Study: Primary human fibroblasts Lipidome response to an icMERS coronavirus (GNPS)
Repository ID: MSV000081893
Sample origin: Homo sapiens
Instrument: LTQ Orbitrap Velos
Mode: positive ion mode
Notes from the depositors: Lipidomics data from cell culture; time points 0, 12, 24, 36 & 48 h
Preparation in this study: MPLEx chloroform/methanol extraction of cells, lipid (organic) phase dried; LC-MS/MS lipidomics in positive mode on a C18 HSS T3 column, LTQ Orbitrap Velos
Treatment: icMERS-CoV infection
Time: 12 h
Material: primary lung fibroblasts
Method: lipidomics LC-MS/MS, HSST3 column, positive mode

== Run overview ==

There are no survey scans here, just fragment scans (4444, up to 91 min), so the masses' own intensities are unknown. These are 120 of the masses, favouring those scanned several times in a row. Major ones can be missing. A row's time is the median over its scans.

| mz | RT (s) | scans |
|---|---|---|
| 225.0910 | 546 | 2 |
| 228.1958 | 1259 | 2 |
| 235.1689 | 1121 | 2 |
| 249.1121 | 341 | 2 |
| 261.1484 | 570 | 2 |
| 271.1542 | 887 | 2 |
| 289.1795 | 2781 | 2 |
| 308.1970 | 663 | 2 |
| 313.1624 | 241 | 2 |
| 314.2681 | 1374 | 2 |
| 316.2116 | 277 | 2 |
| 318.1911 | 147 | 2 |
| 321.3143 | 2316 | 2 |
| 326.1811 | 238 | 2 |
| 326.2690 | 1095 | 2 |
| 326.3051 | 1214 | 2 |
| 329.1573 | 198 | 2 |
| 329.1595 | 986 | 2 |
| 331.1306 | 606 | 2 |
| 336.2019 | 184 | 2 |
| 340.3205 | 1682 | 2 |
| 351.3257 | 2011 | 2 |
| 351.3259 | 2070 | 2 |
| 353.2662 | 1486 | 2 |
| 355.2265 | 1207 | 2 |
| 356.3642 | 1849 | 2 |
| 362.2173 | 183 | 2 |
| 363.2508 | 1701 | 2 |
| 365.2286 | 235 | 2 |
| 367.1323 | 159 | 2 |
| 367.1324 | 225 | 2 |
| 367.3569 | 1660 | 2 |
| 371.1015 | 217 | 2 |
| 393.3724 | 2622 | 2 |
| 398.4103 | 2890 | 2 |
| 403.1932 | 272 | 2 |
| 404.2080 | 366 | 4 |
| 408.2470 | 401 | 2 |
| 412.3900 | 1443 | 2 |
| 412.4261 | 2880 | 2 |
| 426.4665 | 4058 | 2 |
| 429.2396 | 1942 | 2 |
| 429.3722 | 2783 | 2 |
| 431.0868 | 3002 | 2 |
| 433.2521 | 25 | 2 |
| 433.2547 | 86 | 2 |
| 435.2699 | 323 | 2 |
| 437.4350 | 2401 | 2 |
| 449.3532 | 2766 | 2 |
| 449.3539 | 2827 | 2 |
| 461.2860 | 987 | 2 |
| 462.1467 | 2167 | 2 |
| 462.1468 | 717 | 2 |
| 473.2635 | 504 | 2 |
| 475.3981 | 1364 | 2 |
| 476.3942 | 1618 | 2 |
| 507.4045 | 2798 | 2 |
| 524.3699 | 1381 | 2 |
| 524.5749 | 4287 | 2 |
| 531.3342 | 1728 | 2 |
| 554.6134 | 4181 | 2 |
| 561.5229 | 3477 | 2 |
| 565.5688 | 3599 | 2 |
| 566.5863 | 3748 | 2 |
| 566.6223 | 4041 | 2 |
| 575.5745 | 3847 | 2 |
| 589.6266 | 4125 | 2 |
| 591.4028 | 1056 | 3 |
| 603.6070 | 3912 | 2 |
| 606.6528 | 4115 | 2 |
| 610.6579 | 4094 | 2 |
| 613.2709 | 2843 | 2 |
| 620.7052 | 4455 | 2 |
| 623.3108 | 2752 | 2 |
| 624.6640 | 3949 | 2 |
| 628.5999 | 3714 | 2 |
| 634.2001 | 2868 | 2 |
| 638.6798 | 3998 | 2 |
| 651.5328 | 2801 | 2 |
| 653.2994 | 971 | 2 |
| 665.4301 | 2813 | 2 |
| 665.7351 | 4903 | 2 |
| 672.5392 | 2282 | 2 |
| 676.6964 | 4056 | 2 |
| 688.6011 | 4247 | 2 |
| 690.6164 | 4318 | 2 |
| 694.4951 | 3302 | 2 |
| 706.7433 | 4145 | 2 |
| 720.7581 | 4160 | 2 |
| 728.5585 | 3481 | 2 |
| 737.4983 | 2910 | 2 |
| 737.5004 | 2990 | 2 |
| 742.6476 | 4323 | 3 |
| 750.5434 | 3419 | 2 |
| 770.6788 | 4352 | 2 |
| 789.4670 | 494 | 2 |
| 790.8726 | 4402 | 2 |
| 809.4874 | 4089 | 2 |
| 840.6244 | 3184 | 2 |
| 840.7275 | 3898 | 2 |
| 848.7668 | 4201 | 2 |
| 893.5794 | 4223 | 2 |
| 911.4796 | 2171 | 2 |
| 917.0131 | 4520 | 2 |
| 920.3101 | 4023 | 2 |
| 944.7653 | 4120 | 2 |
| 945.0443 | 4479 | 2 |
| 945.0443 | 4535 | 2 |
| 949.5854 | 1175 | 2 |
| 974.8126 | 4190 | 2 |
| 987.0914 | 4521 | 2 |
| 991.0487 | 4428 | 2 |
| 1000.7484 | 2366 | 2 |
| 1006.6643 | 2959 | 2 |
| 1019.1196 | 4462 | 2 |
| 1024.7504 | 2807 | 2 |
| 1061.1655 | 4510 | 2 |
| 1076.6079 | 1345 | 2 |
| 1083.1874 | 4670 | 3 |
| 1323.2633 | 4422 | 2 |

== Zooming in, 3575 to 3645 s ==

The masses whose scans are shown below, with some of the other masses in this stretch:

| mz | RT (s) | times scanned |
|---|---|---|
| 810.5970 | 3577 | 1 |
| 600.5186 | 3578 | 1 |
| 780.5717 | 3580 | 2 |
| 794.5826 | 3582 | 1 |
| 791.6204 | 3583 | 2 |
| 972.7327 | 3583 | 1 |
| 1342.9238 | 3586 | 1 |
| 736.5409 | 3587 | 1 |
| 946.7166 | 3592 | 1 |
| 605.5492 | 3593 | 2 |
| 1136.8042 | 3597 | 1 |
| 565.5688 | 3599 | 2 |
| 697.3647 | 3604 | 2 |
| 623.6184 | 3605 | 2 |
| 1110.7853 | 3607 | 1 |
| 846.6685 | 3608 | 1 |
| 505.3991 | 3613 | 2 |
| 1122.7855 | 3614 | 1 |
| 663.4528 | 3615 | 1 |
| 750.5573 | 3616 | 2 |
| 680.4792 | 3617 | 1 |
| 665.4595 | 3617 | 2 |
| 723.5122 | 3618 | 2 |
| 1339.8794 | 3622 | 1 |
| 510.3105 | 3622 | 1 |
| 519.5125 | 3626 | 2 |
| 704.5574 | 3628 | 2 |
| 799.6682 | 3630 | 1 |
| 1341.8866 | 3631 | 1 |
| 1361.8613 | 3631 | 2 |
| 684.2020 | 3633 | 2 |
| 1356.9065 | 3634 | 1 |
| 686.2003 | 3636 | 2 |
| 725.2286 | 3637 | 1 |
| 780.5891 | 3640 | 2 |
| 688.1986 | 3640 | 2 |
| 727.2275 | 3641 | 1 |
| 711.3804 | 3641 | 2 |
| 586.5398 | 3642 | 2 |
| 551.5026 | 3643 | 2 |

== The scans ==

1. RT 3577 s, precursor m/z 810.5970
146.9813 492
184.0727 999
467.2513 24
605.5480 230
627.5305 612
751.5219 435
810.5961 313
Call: A weak lead: PC 38:4, C46H84NO8P, [M+H]+. This scan alone may not settle the call. Confidence 0.60.
Assigned peaks: 184.0727: C5H15NO4P+; 605.5480: C39H73O4+; 627.5305: C41H71O4+; 751.5219: C43H76O8P+ loss of C3H9N; 810.5961: C46H85NO8P+ (precursor)

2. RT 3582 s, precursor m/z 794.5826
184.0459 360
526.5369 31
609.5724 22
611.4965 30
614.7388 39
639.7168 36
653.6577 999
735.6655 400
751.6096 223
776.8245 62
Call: Tentative composition C44H86KNO6P+. Another ion of the same compound would help confirm this. Much of the strong signal is not assigned to this ion.

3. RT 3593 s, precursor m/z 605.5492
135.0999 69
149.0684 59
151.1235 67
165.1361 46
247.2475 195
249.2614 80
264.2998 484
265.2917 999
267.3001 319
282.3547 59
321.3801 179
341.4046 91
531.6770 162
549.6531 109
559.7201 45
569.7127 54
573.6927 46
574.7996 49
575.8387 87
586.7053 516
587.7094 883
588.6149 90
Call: Ion formula C39H73O4+; adduct and structure open. This scan alone may not settle the call.

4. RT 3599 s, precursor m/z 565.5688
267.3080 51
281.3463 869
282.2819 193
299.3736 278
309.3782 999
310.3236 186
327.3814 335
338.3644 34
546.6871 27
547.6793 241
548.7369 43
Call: Ion formula C36H73N2O2+; adduct and structure open. This scan alone may not settle the call. Much of the strong signal is not assigned to this ion.

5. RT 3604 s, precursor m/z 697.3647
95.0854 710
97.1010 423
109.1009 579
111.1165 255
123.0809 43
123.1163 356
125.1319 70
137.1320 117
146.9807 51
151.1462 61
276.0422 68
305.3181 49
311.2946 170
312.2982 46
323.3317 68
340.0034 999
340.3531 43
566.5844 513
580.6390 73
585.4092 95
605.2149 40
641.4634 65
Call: Fragments with one fitting formula: 137.1320 C10H17+, 125.1319 C9H17+, 123.1163 C9H15+, 111.1165 C8H15+, 109.1009 C8H13+, 97.1010 C7H13+, 95.0854 C7H11+.

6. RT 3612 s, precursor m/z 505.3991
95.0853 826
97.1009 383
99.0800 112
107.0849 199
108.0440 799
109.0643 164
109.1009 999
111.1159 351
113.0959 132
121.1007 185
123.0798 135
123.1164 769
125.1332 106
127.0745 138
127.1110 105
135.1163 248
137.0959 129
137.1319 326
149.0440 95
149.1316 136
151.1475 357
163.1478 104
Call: Candidate ion formulas, none certain: C30H53N2O4+ 0.65. Top candidate: [M+H]+ of C30H52N2O4. If C30H53N2O4+: peaks explained: 163.1478 C12H19+, 151.1475 C11H19+, 149.1316 C11H17+, 137.1319 C10H17+, 137.0959 C9H13O+, 135.1163 C10H15+, 127.1110 C8H15O+, 127.0745 C7H11O2+, 125.1332 C9H17+, 123.1164 C9H15+, 123.0798 C8H11O+, 121.1007 C9H13+, 113.0959 C7H13O+, 111.1159 C8H15+, 109.1009 C8H13+, 109.0643 C7H9O+, 108.0440 C6H6NO+, 107.0849 C8H11+, 99.0800 C6H11O+, 97.1009 C7H13+, 95.0853 C7H11+.

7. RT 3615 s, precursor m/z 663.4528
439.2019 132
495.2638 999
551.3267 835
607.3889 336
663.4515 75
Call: Likely Tris(2,4-di-tert-butylphenyl)phosphate, CC(C)(C)c1ccc(OP(=O)(Oc2ccc(C(C)(C)C)cc2C(C)(C)C)Oc2ccc(C(C)(C)C)cc2C(C)(C)C)c(C(C)(C)C)c1 or a close isomer (C42H63O4P, [M+H]+). Confidence 0.75. Likely class: Organic phosphoric acids and derivatives.
Assigned peaks: 439.2019: C26H32O4P+; 495.2638: C30H40O4P+; 551.3267: C34H48O4P+; 607.3889: C38H56O4P+ loss of C4H8; 663.4515: C42H64O4P+ (precursor)
Chance of each structure for C42H63O4P [M+H]+: Tris(2,4-di-tert-butylphenyl)phosphate, CC(C)(C)c1ccc(OP(=O)(Oc2ccc(C(C)(C)C)cc2C(C)(C)C)Oc2ccc(C(C)(C)C)cc2C(C)(C)C)c(C(C)(C)C)c1 40%; tris(3,5-ditert-butylphenyl) phosphate, CC(C)(C)c1cc(OP(=O)(Oc2cc(C(C)(C)C)cc(C(C)(C)C)c2)Oc2cc(C(C)(C)C)cc(C(C)(C)C)c2)cc(C(C)(C)C)c1 4%; not listed 56%

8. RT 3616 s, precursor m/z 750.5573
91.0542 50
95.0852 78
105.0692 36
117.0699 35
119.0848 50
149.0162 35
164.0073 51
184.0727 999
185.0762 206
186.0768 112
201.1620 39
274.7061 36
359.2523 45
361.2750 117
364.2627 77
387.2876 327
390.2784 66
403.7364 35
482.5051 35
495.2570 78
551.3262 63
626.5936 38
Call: Fragments with one fitting formula: 119.0848 C9H11+, 95.0852 C7H11+, 91.0542 C7H7+.

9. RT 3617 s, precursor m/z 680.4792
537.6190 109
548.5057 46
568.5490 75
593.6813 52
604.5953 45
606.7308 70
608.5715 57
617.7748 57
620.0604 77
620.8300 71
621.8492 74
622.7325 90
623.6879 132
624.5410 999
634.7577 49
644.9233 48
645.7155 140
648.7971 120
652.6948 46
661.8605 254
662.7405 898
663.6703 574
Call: Tentative composition C42H67NO4P+. Another ion of the same compound would help confirm this. Much of the strong signal is not assigned to this ion.

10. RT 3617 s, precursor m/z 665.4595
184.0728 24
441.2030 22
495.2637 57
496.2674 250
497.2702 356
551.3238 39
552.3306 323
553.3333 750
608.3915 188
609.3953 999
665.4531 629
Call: Ion formula C42H64O4P+; adduct and structure open. What was isolated is the M+2 isotope of that ion.

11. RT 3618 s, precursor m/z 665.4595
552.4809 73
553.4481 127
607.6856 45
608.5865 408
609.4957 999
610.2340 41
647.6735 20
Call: Ion formula C42H64O4P+; adduct and structure open. What was isolated is the M+2 isotope of that ion.

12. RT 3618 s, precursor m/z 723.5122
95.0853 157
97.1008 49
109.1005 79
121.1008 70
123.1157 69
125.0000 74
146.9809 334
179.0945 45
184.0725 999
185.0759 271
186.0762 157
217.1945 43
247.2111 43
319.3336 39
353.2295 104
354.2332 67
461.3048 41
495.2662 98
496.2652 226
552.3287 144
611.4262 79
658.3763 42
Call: Fragments with one fitting formula: 121.1008 C9H13+, 109.1005 C8H13+, 95.0853 C7H11+.

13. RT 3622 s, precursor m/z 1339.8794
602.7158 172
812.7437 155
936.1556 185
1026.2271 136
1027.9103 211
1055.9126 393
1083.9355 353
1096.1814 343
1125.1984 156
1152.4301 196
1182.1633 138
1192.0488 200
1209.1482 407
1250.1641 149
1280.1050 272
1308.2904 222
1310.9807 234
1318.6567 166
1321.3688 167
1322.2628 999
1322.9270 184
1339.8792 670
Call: Tentative composition C68H127N2O23+. Another ion of the same compound would help confirm this. Much of the strong signal is not assigned to this ion.

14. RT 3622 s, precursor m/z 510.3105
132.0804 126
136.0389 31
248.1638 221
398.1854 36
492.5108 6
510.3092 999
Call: Likely Cyasorb, CCCCCCCCOc1ccc(-c2nc(-c3ccc(C)cc3C)nc(-c3ccc(C)cc3C)n2)c(O)c1 (C33H39N3O2, [M+H]+). Confidence 0.82. Likely class: Phenol ethers.
Assigned peaks: 132.0804: C9H10N+; 136.0389: C7H6NO2+; 248.1638: C15H22NO2+; 398.1854: C25H24N3O2+; 510.3092: C33H40N3O2+ (precursor)
Chance of each structure for C33H39N3O2 [M+H]+: Cyasorb, CCCCCCCCOc1ccc(-c2nc(-c3ccc(C)cc3C)nc(-c3ccc(C)cc3C)n2)c(O)c1 82%; CCCCC(CC)COc1ccc(-c2nc(-c3ccc(C)cc3C)nc(-c3ccc(C)cc3C)n2)c(O)c1 3%; not listed 15%

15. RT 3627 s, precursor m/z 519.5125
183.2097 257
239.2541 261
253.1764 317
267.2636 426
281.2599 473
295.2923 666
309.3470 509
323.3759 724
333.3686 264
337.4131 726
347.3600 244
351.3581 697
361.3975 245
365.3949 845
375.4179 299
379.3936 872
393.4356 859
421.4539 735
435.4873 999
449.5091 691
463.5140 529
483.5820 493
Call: Tentative composition C35H67O2+. This scan alone may not settle the call. Much of the strong signal is not assigned to this ion.

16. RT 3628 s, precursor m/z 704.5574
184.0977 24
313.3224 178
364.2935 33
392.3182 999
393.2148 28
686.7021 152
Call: Ion formula C39H79NO7P+; adduct and structure open. This scan alone may not settle the call. Much of the strong signal is not assigned to this ion.

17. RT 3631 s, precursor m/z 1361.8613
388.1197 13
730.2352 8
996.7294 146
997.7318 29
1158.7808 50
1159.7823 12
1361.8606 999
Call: Ion C68H126N2NaO23+, likely [M+Na]+ of C68H126N2O23; structure open. Confidence 0.85.
Assigned peaks: 1158.7808: C60H113NNaO18+; 1361.8606: C68H126N2NaO23+ (precursor)
Chance of each structure for C68H126N2O23 [M+Na]+: Gb4Cer d18:1/24:0, CCCCCCCCCCCCCC=CC(O)C(COC1OC(CO)C(OC2OC(CO)C(OC3OC(CO)C(O)C(OC4OC(CO)C(O)C(O)C4NC(C)=O)C3O)C(O)C2O)C(O)C1O)NC(=O)CCCCCCCCCCCCCCCCCCCCCCC 12%; not listed 88%

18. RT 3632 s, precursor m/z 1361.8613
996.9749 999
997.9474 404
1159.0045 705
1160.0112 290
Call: Tentative composition C68H126N2NaO23+. This scan alone may not settle the call.

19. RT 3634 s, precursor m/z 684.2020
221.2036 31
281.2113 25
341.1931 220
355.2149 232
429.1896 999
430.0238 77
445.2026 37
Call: Reads as siloxane background ion. This scan alone may not settle the call. Confidence 0.93.

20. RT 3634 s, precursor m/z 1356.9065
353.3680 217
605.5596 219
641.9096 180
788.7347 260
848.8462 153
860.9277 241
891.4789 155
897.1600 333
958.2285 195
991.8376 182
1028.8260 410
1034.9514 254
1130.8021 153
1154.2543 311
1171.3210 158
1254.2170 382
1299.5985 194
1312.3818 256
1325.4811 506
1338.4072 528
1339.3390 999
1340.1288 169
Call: Elutes with scan 17, and together they fit one molecule, C68H126N2O23, as [M+Na]+ there and [M+NH4]+ here. That would make the ion C68H130N3O23+.

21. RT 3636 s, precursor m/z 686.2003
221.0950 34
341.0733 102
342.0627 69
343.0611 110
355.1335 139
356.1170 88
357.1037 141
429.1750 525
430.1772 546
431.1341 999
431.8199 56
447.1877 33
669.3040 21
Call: Reads as siloxane background ion. This scan alone may not settle the call. Confidence 0.93.

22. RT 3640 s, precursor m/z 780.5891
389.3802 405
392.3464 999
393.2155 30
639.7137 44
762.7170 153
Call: Tentative composition C45H83NO7P+.

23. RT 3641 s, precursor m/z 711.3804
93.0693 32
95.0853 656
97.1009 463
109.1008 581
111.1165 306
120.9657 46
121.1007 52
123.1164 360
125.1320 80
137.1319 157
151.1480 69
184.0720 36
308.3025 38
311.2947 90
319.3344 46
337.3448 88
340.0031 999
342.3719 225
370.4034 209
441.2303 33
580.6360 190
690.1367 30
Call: Fragments with one fitting formula: 151.1480 C11H19+, 137.1319 C10H17+, 125.1320 C9H17+, 123.1164 C9H15+, 121.1007 C9H13+, 111.1165 C8H15+, 109.1008 C8H13+, 97.1009 C7H13+, 95.0853 C7H11+.

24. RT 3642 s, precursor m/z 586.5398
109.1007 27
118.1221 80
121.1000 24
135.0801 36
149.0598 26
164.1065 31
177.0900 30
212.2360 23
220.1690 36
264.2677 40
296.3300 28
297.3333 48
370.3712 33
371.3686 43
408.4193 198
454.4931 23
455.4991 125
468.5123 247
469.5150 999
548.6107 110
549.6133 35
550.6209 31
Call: Tentative composition C35H72NO5+. This scan alone may not settle the call.

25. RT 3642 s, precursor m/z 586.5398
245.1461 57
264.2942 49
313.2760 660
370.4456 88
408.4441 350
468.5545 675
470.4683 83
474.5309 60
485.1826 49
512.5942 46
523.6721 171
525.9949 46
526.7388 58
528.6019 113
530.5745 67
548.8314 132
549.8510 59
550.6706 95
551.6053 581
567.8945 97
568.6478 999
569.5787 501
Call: Tentative composition C35H72NO5+.

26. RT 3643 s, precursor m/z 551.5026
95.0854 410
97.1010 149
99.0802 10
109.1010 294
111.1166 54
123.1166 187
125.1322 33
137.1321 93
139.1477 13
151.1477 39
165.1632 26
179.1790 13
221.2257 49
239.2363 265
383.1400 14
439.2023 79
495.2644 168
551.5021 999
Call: Ion formula C35H67O4+; adduct and structure open. Confidence 1.00. Likely class: Glycerolipids.
Assigned peaks: 95.0854: C7H11+; 97.1010: C7H13+; 109.1010: C8H13+; 111.1166: C8H15+; 123.1166: C9H15+; 125.1322: C9H17+; 137.1321: C10H17+; 151.1477: C11H19+; 165.1632: C12H21+; 221.2257: C16H29+; 239.2363: C16H31O+; 551.5021: C35H67O4+ (precursor)

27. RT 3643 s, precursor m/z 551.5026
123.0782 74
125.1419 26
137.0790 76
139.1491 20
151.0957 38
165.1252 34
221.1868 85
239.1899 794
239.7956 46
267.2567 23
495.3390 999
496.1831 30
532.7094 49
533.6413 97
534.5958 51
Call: Ion formula C35H67O4+; adduct and structure open. This scan alone may not settle the call.

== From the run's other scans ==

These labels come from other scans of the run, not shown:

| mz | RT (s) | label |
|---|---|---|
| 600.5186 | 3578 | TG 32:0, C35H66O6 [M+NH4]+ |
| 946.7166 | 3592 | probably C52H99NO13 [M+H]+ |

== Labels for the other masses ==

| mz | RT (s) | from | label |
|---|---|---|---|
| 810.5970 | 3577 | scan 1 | tentatively PC 38:4, C46H84NO8P [M+H]+ |
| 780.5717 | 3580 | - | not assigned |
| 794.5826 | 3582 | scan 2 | tentatively C44H86KNO6P+ (the spectrum may be mixed) |
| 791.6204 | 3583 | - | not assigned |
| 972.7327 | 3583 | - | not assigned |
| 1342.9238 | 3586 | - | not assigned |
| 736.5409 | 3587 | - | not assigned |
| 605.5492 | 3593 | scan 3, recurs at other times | probably C39H73O4+ (perhaps background, or a peak's tail) |
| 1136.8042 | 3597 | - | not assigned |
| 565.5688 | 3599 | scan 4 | probably C36H73N2O2+ (the spectrum may be mixed) |
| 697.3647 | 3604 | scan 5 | not assigned |
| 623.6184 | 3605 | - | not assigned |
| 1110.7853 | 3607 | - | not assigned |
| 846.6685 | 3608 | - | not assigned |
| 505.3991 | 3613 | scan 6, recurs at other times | not assigned (perhaps background, or a peak's tail) |
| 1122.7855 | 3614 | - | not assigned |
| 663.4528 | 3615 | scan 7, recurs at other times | likely Tris(2,4-di-tert-butylphenyl)phosphate or an isomer, C42H63O4P [M+H]+, usually a lab contaminant (perhaps background, or a peak's tail) |
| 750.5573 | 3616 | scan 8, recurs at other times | not assigned (perhaps background, or a peak's tail) |
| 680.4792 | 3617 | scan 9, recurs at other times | tentatively C42H67NO4P+ (the spectrum may be mixed) (perhaps background, or a peak's tail) |
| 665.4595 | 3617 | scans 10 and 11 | perhaps an isotope peak of C42H64O4P+ |
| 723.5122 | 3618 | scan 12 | not assigned |
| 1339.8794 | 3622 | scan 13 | tentatively C68H127N2O23+ (the spectrum may be mixed) |
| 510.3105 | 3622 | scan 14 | likely Cyasorb, C33H39N3O2 [M+H]+, usually a lab contaminant |
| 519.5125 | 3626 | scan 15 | tentatively C35H67O2+ (the spectrum may be mixed) |
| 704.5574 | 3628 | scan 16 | probably C39H79NO7P+ (the spectrum may be mixed) |
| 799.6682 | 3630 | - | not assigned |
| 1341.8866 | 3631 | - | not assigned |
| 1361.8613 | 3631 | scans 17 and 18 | probably C68H126N2O23 [M+Na]+ |
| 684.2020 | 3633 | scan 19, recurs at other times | probably a siloxane background ion (perhaps background, or a peak's tail) |
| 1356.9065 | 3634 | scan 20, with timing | probably [M+NH4]+ of the molecule that gives 1361.8613 (C68H126N2O23) |
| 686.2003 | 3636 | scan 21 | probably a siloxane background ion |
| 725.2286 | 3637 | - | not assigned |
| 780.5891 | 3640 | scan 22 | tentatively C45H83NO7P+ |
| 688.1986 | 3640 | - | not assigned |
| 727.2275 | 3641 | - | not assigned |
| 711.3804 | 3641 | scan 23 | not assigned |
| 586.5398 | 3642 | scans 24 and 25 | tentatively C35H72NO5+ |
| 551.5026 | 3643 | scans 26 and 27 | C35H67O4+ |

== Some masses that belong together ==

- At 3631 s, 2 masses probably come from one molecule, C68H126N2O23: 1361.8613 [M+Na]+ and 1356.9065 [M+NH4]+.